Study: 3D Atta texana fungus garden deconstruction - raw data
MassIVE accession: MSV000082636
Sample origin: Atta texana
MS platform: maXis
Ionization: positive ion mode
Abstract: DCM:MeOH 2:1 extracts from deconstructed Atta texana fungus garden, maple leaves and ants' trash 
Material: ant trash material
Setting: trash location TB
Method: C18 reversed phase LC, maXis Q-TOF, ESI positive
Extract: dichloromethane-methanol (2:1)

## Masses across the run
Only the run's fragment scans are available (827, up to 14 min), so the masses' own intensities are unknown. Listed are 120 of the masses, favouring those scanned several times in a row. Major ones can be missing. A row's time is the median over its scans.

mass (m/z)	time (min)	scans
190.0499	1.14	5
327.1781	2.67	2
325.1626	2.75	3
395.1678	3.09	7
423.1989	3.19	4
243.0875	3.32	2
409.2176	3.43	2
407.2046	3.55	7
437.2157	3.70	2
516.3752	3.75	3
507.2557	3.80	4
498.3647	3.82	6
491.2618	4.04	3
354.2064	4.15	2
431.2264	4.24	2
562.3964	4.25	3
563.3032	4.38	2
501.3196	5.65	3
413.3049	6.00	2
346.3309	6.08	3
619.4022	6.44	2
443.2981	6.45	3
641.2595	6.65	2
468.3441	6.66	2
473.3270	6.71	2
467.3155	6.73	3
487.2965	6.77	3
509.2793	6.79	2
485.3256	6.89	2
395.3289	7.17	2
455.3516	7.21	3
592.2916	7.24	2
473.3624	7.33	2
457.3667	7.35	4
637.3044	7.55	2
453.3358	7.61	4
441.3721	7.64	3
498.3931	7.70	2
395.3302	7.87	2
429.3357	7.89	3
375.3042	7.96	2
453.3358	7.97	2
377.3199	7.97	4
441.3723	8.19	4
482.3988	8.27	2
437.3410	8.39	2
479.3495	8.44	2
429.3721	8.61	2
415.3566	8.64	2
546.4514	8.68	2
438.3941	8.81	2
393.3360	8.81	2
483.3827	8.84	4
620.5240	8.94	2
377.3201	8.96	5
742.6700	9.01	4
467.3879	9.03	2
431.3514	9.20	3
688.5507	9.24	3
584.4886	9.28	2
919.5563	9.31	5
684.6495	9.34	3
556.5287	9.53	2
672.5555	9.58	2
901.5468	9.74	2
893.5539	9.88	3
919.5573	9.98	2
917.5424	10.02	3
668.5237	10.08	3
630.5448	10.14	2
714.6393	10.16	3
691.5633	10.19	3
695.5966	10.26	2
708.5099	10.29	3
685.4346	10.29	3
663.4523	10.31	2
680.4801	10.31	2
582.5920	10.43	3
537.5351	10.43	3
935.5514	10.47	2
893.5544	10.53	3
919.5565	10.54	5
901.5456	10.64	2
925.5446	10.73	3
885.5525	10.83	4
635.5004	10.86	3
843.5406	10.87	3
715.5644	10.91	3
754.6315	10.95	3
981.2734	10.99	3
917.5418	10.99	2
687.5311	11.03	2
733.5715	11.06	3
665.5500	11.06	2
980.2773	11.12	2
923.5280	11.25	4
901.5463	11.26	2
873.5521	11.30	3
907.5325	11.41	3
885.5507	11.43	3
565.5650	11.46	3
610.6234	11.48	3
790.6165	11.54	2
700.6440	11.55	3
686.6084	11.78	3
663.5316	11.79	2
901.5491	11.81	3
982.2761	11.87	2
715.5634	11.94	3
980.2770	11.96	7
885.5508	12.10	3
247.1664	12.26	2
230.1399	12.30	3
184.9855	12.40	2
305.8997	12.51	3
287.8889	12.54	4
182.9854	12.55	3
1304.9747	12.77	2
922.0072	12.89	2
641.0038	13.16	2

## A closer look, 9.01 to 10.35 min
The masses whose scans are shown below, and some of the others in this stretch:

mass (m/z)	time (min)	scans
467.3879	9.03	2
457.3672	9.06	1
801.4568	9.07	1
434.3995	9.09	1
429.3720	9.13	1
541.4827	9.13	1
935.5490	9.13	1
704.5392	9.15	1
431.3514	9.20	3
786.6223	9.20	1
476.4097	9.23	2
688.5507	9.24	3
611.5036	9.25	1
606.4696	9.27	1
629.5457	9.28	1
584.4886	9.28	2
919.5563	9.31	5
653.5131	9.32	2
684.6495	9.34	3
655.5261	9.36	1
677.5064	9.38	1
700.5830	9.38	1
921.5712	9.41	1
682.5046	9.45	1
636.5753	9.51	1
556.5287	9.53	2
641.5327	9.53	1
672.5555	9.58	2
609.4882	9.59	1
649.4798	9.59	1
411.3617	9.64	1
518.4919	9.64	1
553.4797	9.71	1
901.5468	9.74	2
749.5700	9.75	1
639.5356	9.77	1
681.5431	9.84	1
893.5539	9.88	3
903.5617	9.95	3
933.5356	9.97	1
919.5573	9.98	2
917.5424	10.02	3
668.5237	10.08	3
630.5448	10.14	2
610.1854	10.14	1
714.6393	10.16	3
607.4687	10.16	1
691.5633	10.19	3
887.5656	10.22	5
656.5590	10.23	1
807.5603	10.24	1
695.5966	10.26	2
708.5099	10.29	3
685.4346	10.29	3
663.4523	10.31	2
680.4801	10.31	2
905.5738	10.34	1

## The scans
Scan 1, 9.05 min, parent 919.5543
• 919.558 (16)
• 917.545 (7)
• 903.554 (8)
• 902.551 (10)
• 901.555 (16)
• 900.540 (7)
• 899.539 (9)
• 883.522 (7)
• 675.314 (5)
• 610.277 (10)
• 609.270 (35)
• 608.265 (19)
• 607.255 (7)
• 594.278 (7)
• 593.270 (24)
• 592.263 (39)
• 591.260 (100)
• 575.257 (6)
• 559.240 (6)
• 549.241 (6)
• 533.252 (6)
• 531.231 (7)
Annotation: Tentative composition C55H75N4O8+.
Peak assignments: 591.260 C35H35N4O5+; 593.270 C32H39N3O8+•; 594.278 C32H40N3O8+; 607.255 C35H35N4O6+; 608.265 C37H38NO7+; 609.270 C35H37N4O6+; 610.277 C37H40NO7+; 675.314 C40H43N4O6+; 919.558 C55H75N4O8+ precursor

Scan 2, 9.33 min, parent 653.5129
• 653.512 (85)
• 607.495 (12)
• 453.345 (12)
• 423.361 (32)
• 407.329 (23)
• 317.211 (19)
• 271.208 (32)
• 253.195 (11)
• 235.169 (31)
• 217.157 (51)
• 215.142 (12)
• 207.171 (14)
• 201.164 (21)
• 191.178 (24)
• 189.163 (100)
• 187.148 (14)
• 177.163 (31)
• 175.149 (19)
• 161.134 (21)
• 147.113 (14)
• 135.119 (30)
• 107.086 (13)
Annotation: Ion C42H69O5+, likely [M+H]+ of C42H68O5; structure open.
Chance of each structure for C42H68O5 [M+H]+: 24% CCCCCCCCCCCC(=O)OC1CCC2(C)C(CCC3(C)C2C(=O)C=C2C4CC(C)(C(=O)O)CCC4(C)CCC23C)C1(C)C; 4% CCCCCCCCCCCC(=O)OC1CCC2(C)C(CCC3(C)C2C(=O)C=C2C4CC(C)(C)CCC4(C(=O)O)CCC23C)C1(C)C (in silico); 72% other
Peak assignments: 107.086 C8H11+; 175.149 C13H19+; 177.163 C13H21+; 187.148 C14H19+; 189.163 C14H21+; 201.164 C15H21+; 215.142 C15H19O+; 235.169 C15H23O2+; 253.195 C19H25+; 317.211 C20H29O3+; 407.329 C29H43O+; 423.361 C30H47O+; 653.512 C42H69O5+ precursor

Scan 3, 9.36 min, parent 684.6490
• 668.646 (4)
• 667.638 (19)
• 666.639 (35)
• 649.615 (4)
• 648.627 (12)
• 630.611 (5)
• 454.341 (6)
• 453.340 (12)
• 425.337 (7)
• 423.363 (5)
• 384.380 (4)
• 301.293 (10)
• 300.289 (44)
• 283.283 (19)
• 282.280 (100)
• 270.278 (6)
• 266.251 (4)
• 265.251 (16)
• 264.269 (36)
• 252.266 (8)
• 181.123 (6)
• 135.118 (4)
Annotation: Tentatively the lipid Cer 42:0;O4 (C42H85NO5, [M+H]+). A better scan would help confirm this.
Peak assignments: 181.123 C11H17O2+; 264.269 C18H34N+; 270.278 C17H36NO+; 282.280 C18H36NO+; 300.289 C18H38NO2+; 648.627 C42H82NO3+ (loss of 2 H2O); 666.639 C42H84NO4+ (loss of H2O)

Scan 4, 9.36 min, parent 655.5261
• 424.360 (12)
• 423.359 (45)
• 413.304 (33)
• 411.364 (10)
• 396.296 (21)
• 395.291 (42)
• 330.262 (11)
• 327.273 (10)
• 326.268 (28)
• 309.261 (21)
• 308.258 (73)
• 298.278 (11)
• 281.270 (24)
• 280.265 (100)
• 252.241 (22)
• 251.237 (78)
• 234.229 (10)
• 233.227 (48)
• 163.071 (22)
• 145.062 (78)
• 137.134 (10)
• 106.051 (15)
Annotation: Ion C37H71N2O7+, likely [M+H]+ of C37H70N2O7; structure open.
Chance of each structure for C37H70N2O7 [M+H]+: 49% CC(C)CCCCCCCCCCCC(=O)OC(CCCCCCCCCCCC(C)C)CC(=O)NCC(=O)NC(CO)C(=O)O; 5% NAGlySer 15:0/17:0, CCCCCCCCCCCCCCC(=O)OC(CCCCCCCC)CCCCCCCC(=O)NCC(=O)NC(CO)C(=O)O; 46% other
Peak assignments: 145.062 C5H9N2O3+; 163.071 C5H11N2O4+; 233.227 C17H29+; 251.237 C17H31O+; 280.265 C18H34NO+; 308.258 C19H34NO2+; 326.268 C19H36NO3+; 330.262 C18H36NO4+; 395.291 C22H39N2O4+; 423.359 C25H47N2O3+

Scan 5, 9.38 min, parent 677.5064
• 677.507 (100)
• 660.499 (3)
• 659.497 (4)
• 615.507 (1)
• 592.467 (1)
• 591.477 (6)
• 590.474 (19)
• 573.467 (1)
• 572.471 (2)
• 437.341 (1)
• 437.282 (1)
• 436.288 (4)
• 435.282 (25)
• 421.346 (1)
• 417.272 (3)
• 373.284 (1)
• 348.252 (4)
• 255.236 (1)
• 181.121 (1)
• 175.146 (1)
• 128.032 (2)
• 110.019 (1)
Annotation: Appears at about the same time as scan 4, and the two masses fit one molecule, C37H70N2O7, as [M+H]+ there and [M+Na]+ here. That would make the ion C37H70N2NaO7+.
Chance of each structure for C37H70N2O7 [M+Na]+: 48% CC(C)CCCCCCCCCCCC(=O)OC(CCCCCCCCCCCC(C)C)CC(=O)NCC(=O)NC(CO)C(=O)O; 7% NAGlySer 15:0/17:0, CCCCCCCCCCCCCCC(=O)OC(CCCCCCCC)CCCCCCCC(=O)NCC(=O)NC(CO)C(=O)O; 5% CCCC(C)CCCCCCCCCC(CC(=O)NCC(=O)NC(CO)C(=O)O)OC(=O)CCCCCCCCCCCC(C)C; 40% other
Peak assignments: 128.032 C3H7NNaO3+; 373.284 C21H38N2NaO2+; 417.272 C22H38N2NaO4+; 435.282 C22H40N2NaO5+; 590.474 C34H65NNaO5+ (loss of C3H5NO2); 659.497 C37H68N2NaO6+ (loss of H2O); 677.507 C37H70N2NaO7+ precursor

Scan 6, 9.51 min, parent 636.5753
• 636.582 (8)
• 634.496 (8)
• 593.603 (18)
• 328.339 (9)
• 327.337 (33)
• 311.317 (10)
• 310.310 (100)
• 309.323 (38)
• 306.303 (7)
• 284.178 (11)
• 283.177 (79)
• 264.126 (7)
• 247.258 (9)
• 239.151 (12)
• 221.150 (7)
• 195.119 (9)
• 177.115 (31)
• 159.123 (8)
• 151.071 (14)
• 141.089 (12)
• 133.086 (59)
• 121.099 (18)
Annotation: Unknown.

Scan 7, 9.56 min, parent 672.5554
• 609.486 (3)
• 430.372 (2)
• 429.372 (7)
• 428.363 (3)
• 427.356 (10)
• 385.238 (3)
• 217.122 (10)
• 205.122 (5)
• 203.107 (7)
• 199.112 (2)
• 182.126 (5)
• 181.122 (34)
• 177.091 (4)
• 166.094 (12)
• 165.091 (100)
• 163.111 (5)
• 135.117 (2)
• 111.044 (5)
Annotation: Tentative composition C42H74NO5+. A better scan would help confirm this.
Peak assignments: 111.044 C6H7O2+; 163.111 C11H15O+; 165.091 C10H13O2+; 181.122 C11H17O2+; 203.107 C13H15O2+; 205.122 C13H17O2+; 217.122 C14H17O2+; 427.356 C29H47O2+; 429.372 C29H49O2+

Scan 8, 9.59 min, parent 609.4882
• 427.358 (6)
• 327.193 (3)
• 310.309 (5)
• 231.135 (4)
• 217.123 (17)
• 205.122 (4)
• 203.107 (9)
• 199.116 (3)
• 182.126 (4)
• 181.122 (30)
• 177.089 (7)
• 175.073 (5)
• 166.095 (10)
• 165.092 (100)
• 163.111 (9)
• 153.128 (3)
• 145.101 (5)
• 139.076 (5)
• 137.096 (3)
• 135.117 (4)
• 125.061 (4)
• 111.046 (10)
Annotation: Composition C40H65O4+; not identified further.
Peak assignments: 135.117 C10H15+; 139.076 C8H11O2+; 145.101 C11H13+; 163.111 C11H15O+; 165.092 C10H13O2+; 181.122 C11H17O2+; 203.107 C13H15O2+; 205.122 C13H17O2+; 217.123 C14H17O2+; 427.358 C29H47O2+ (loss of C11H18O2)

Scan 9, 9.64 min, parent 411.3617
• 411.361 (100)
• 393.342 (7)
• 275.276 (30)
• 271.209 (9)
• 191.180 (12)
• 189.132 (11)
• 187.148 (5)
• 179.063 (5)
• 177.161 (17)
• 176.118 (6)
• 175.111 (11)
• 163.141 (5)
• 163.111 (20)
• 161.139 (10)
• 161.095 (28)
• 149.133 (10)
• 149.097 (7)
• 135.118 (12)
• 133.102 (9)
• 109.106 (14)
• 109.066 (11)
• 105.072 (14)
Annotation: Tentative composition C29H47O+.

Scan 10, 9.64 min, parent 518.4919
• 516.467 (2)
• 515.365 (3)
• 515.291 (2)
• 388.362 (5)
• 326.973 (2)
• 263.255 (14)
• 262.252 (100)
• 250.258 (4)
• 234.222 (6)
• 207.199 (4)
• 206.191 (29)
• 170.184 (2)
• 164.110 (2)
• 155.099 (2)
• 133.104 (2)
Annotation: Tentatively the lipid Cer 34:2;O2 (C34H65NO3, [M+H-H2O]+). A better scan would help confirm this.
Peak assignments: 206.191 C14H24N+; 234.222 C16H28N+; 262.252 C18H32N+

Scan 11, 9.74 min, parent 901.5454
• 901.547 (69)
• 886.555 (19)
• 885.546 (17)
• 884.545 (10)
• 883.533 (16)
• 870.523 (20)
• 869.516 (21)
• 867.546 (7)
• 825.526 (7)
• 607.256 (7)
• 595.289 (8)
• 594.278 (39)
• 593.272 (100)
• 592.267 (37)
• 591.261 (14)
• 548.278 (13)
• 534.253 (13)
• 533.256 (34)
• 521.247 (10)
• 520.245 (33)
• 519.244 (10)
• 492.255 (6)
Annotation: Tentative composition C55H73N4O7+. A better scan would help confirm this.
Peak assignments: 520.245 C29H34N3O6+; 533.256 C33H33N4O3+; 548.278 C36H38NO4+; 591.261 C35H35N4O5+; 592.267 C37H38NO6+; 595.289 C35H39N4O5+; 607.256 C35H35N4O6+; 869.516 C54H69N4O6+ (loss of CH4O); 883.533 C55H71N4O6+ (loss of H2O); 884.545 C55H72N4O6+•; 901.547 C55H73N4O7+ precursor

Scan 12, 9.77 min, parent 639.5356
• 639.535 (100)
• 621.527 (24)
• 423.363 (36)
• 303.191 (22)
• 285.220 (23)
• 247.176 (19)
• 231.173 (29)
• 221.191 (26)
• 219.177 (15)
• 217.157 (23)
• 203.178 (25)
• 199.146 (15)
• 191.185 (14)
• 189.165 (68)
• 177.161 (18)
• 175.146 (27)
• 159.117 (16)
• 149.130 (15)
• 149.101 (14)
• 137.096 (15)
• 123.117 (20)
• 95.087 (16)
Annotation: Tentative composition C42H71O4+.

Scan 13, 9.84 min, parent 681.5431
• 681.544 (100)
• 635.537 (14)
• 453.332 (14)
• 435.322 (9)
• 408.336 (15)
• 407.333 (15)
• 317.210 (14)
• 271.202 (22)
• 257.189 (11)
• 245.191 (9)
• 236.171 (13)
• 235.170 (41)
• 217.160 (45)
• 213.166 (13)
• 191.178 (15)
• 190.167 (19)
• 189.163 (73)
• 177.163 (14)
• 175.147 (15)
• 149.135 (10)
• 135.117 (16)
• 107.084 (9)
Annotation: Ion C44H73O5+, likely [M+H]+ of C44H72O5; structure open. A better scan would help confirm this.
Chance of each structure for C44H72O5 [M+H]+: 16% CCCCCCCCCCCCCC(=O)OC1CCC2(C)C(CCC3(C)C2C(=O)C=C2C4CC(C)(C(=O)O)CCC4(C)CCC23C)C1(C)C; 84% other
Peak assignments: 135.117 C10H15+; 175.147 C13H19+; 177.163 C13H21+; 189.163 C14H21+; 191.178 C14H23+; 217.160 C15H21O+; 235.170 C15H23O2+; 245.191 C17H25O+; 257.189 C18H25O+; 317.210 C20H29O3+; 635.537 C43H71O3+ (loss of CH2O2); 681.544 C44H73O5+ precursor

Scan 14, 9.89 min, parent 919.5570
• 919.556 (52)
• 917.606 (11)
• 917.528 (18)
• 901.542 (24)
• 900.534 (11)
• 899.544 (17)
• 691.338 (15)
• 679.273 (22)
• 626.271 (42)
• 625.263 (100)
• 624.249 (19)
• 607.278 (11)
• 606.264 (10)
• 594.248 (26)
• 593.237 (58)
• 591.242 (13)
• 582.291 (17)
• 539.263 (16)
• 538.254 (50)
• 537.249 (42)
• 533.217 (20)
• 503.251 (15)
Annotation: Tentative composition C55H75N4O8+. A better scan would help confirm this.
Peak assignments: 538.254 C29H36N3O7+; 582.291 C32H42N2O8+•; 591.242 C31H35N4O8+; 593.237 C34H33N4O6+; 594.248 C36H36NO7+; 624.249 C36H36N2O8+•; 625.263 C35H37N4O7+; 626.271 C35H38N4O7+•; 679.273 C38H39N4O8+; 691.338 C42H47N2O7+; 901.542 C55H73N4O7+ (loss of H2O); 919.556 C55H75N4O8+ precursor

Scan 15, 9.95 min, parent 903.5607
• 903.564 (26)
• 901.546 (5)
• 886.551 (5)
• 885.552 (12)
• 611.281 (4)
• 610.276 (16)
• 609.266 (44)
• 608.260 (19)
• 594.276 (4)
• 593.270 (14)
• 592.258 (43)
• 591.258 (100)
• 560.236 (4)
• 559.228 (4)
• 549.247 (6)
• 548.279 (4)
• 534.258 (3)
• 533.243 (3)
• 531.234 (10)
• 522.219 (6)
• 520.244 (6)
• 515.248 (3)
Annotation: Ion C55H75N4O7+, likely [M+H]+ of C55H74N4O7; structure open.
Peak assignments: 520.244 C29H34N3O6+; 531.234 C30H33N3O6+•; 548.279 C36H38NO4+; 549.247 C33H33N4O4+; 560.236 C31H34N3O7+; 591.258 C35H35N4O5+; 592.258 C36H36N2O6+•; 608.260 C35H36N4O6+•; 610.276 C35H38N4O6+•; 885.552 C55H73N4O6+ (loss of H2O); 903.564 C55H75N4O7+ precursor

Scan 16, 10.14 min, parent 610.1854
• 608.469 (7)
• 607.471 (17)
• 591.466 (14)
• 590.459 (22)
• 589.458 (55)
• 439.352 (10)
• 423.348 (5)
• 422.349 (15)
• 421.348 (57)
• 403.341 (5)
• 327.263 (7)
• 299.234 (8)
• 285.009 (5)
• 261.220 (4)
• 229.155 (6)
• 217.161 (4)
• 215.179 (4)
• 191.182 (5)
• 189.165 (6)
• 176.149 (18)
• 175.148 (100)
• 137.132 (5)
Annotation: Likely siloxane background ion. A better scan would help confirm this.

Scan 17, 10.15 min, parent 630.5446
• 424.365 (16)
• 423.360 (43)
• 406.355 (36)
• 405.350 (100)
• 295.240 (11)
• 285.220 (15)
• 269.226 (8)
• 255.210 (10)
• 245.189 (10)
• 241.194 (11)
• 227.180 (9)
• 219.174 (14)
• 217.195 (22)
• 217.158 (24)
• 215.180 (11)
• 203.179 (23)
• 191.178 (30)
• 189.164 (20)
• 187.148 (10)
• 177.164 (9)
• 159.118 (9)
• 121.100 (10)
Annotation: Ion C40H72NO4+, likely [M+NH4]+ of C40H68O4; structure open. Much of the strong signal is not assigned to this ion.

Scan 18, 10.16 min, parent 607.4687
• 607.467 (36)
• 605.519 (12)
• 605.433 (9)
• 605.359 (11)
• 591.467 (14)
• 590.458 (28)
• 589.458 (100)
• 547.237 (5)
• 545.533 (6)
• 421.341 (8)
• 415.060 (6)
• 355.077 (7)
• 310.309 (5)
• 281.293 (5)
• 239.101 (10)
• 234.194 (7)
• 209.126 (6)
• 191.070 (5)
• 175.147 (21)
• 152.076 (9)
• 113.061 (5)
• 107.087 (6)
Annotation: Tentative composition C38H64NaO4+. A better scan would help confirm this.
Peak assignments: 175.147 C13H19+; 191.070 C11H11O3+; 589.458 C38H62NaO3+ (loss of H2O); 607.467 C38H64NaO4+ precursor

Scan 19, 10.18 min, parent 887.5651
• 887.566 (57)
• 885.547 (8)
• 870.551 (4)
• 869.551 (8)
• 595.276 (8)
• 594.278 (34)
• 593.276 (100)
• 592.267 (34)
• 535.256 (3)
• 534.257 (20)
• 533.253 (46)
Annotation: Ion C55H75N4O6+, likely [M+H]+ of C55H74N4O6; structure open.
Peak assignments: 533.253 C33H33N4O3+; 592.267 C37H38NO6+; 593.276 C35H37N4O5+; 887.566 C55H75N4O6+ precursor

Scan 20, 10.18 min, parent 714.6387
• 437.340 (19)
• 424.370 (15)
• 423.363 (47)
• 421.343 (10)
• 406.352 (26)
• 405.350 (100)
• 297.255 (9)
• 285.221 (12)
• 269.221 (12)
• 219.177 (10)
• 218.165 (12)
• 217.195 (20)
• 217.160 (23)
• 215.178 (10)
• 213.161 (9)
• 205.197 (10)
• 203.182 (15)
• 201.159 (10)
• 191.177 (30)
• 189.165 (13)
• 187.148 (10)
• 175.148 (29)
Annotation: Composition C46H84NO4+; not identified further. A better scan would help confirm this. Much of the strong signal is not assigned to this ion.

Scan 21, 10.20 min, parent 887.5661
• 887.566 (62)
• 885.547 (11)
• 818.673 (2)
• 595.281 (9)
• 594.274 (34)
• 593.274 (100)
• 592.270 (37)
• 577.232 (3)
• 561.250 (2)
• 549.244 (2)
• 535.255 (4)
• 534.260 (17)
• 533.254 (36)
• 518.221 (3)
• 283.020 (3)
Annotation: Ion C55H75N4O6+, likely [M+H]+ of C55H74N4O6; structure open.
Peak assignments: 533.254 C33H33N4O3+; 592.270 C37H38NO6+; 593.274 C35H37N4O5+; 594.274 C36H38N2O6+•; 887.566 C55H75N4O6+ precursor

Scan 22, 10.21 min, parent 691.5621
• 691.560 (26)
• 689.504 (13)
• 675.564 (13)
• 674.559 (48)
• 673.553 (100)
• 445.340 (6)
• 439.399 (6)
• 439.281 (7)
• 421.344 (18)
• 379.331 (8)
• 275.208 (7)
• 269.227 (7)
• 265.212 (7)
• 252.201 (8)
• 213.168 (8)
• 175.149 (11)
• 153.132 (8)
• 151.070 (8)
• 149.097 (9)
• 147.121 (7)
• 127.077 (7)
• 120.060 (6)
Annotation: Likely inorganic or metal-containing ion. A better scan would help confirm this.

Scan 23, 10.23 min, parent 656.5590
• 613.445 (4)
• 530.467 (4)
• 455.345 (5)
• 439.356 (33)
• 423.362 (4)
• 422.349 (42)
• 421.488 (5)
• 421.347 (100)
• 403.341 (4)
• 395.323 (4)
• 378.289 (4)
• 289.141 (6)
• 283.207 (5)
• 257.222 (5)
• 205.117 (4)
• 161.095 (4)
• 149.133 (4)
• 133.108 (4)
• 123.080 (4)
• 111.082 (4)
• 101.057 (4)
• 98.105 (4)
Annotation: Composition C42H74NO4+; not identified further. A better scan would help confirm this. Much of the strong signal is not assigned to this ion.

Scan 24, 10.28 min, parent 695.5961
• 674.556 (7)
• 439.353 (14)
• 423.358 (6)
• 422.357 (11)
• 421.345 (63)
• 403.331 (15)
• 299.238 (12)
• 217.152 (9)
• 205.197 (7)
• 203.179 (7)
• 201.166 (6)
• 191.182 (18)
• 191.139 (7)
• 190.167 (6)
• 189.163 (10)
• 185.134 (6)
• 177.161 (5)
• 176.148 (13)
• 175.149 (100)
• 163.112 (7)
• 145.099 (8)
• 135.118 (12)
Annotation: Composition C46H79O4+; not identified further.
Peak assignments: 135.118 C10H15+; 163.112 C11H15O+; 175.149 C13H19+; 189.163 C14H21+; 203.179 C15H23+; 299.238 C21H31O+; 421.345 C30H45O+

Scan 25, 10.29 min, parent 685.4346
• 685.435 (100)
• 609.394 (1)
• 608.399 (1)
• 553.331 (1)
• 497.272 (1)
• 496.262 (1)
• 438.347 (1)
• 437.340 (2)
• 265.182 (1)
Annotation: Tentative composition C42H63NaO4P+. Another ion of the same compound would help confirm this.

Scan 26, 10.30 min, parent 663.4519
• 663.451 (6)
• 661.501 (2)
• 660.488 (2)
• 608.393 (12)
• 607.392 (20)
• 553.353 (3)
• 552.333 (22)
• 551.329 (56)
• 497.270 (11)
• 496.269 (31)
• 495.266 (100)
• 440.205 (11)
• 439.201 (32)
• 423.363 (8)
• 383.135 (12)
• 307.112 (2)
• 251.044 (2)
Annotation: [M+H]+, C42H63O4P, CC(C)(C)c1ccc(OP(=O)(Oc2ccc(C(C)(C)C)cc2C(C)(C)C)Oc2ccc(C(C)(C)C)cc2C(C)(C)C)c(C(C)(C)C)c1, Tris(2,4-di-tert-butylphenyl)phosphate [level 2].
Peak assignments: 439.201 C26H32O4P+; 495.266 C30H40O4P+ (loss of C12H24); 551.329 C34H48O4P+ (loss of C8H16); 607.392 C38H56O4P+ (loss of C4H8); 663.451 C42H64O4P+ precursor

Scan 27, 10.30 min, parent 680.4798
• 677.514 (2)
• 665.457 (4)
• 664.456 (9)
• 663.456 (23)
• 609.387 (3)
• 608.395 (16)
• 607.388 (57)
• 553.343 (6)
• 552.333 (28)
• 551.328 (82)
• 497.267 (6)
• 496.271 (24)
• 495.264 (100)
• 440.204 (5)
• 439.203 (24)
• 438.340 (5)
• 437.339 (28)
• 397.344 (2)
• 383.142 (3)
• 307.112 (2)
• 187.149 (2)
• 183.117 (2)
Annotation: Comes out with scan 26, and the two masses fit one molecule, C42H63O4P, as [M+H]+ there and [M+NH4]+ here. [M+NH4]+ of C42H63O4P, probably Tris(2,4-di-tert-butylphenyl)phosphate, CC(C)(C)c1ccc(OP(=O)(Oc2ccc(C(C)(C)C)cc2C(C)(C)C)Oc2ccc(C(C)(C)C)cc2C(C)(C)C)c(C(C)(C)C)c1. Class: Organic phosphoric acids and derivatives.
Chance of each structure for C42H63O4P [M+NH4]+: 79% Tris(2,4-di-tert-butylphenyl)phosphate, CC(C)(C)c1ccc(OP(=O)(Oc2ccc(C(C)(C)C)cc2C(C)(C)C)Oc2ccc(C(C)(C)C)cc2C(C)(C)C)c(C(C)(C)C)c1; 21% other
Peak assignments: 439.203 C26H32O4P+; 495.264 C30H40O4P+ (loss of C12H27N); 496.271 C30H41O4P+•; 551.328 C34H48O4P+ (loss of C8H19N); 553.343 C34H50O4P+ (loss of C8H17N); 607.388 C38H56O4P+ (loss of C4H11N); 663.456 C42H64O4P+ (loss of NH3)

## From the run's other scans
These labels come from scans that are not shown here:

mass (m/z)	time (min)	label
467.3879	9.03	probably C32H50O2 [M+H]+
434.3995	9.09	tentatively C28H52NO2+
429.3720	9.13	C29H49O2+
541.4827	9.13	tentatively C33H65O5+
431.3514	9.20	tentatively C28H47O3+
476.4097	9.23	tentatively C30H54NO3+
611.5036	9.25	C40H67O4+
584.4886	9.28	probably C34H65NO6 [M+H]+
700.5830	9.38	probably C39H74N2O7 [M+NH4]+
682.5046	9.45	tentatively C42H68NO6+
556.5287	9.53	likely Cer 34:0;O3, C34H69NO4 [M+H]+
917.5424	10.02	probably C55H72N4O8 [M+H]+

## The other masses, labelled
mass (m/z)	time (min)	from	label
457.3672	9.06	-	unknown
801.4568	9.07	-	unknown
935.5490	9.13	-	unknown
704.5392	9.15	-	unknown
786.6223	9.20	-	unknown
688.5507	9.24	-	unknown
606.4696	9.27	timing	probably [M+Na]+ of the molecule that gives 584.4886 (C34H65NO6)
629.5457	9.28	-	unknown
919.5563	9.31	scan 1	tentatively C55H75N4O8+
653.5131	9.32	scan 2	probably C42H68O5 [M+H]+
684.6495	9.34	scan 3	tentatively Cer 42:0;O4, C42H85NO5 [M+H]+
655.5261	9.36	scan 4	probably C37H70N2O7 [M+H]+
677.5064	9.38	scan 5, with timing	probably [M+Na]+ of the molecule that gives 655.5261 (C37H70N2O7)
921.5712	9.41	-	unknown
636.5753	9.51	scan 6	unknown
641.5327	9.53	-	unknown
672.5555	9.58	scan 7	tentatively C42H74NO5+
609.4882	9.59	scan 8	C40H65O4+
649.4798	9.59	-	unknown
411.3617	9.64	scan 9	tentatively C29H47O+
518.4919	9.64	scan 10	tentatively Cer 34:2;O2, C34H65NO3 [M+H-H2O]+
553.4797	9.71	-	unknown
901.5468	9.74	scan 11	tentatively C55H73N4O7+
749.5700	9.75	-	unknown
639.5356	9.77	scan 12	tentatively C42H71O4+
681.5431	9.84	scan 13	probably C44H72O5 [M+H]+
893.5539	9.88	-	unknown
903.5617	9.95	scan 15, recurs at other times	probably C55H74N4O7 [M+H]+ (perhaps background, or a peak's tail)
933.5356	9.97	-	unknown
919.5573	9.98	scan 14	tentatively C55H75N4O8+
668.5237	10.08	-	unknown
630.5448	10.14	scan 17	probably C40H68O4 [M+NH4]+ (the spectrum may be mixed)
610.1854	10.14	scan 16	probably a siloxane background ion
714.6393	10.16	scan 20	probably C46H84NO4+ (the spectrum may be mixed)
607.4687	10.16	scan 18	tentatively C38H64NaO4+
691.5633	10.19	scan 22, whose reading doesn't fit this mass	unknown
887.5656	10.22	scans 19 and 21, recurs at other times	probably C55H74N4O6 [M+H]+ (perhaps background, or a peak's tail)
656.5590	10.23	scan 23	probably C42H74NO4+ (the spectrum may be mixed)
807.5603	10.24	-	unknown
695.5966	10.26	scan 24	C46H79O4+
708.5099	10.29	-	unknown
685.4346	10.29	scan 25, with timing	probably [M+Na]+ of the molecule that gives 663.4523 (putatively Tris(2,4-di-tert-butylphenyl)phosphate), usually a lab contaminant
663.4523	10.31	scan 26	putatively Tris(2,4-di-tert-butylphenyl)phosphate, C42H63O4P [M+H]+, usually a lab contaminant
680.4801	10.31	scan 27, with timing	probably [M+NH4]+ of the molecule that gives 663.4523 (putatively Tris(2,4-di-tert-butylphenyl)phosphate), usually a lab contaminant
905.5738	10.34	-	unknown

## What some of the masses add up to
- At 9.28 min, 2 masses probably come from one molecule, C34H65NO6: 584.4886 [M+H]+ and 606.4696 [M+Na]+.
- At 9.36 min, 2 masses probably come from one molecule, C37H70N2O7: 655.5261 [M+H]+ and 677.5064 [M+Na]+.
- At 10.31 min, 3 masses probably come from one molecule, putatively Tris(2,4-di-tert-butylphenyl)phosphate (C42H63O4P), usually a lab contaminant: 663.4523 [M+H]+, 685.4346 [M+Na]+ and 680.4801 [M+NH4]+.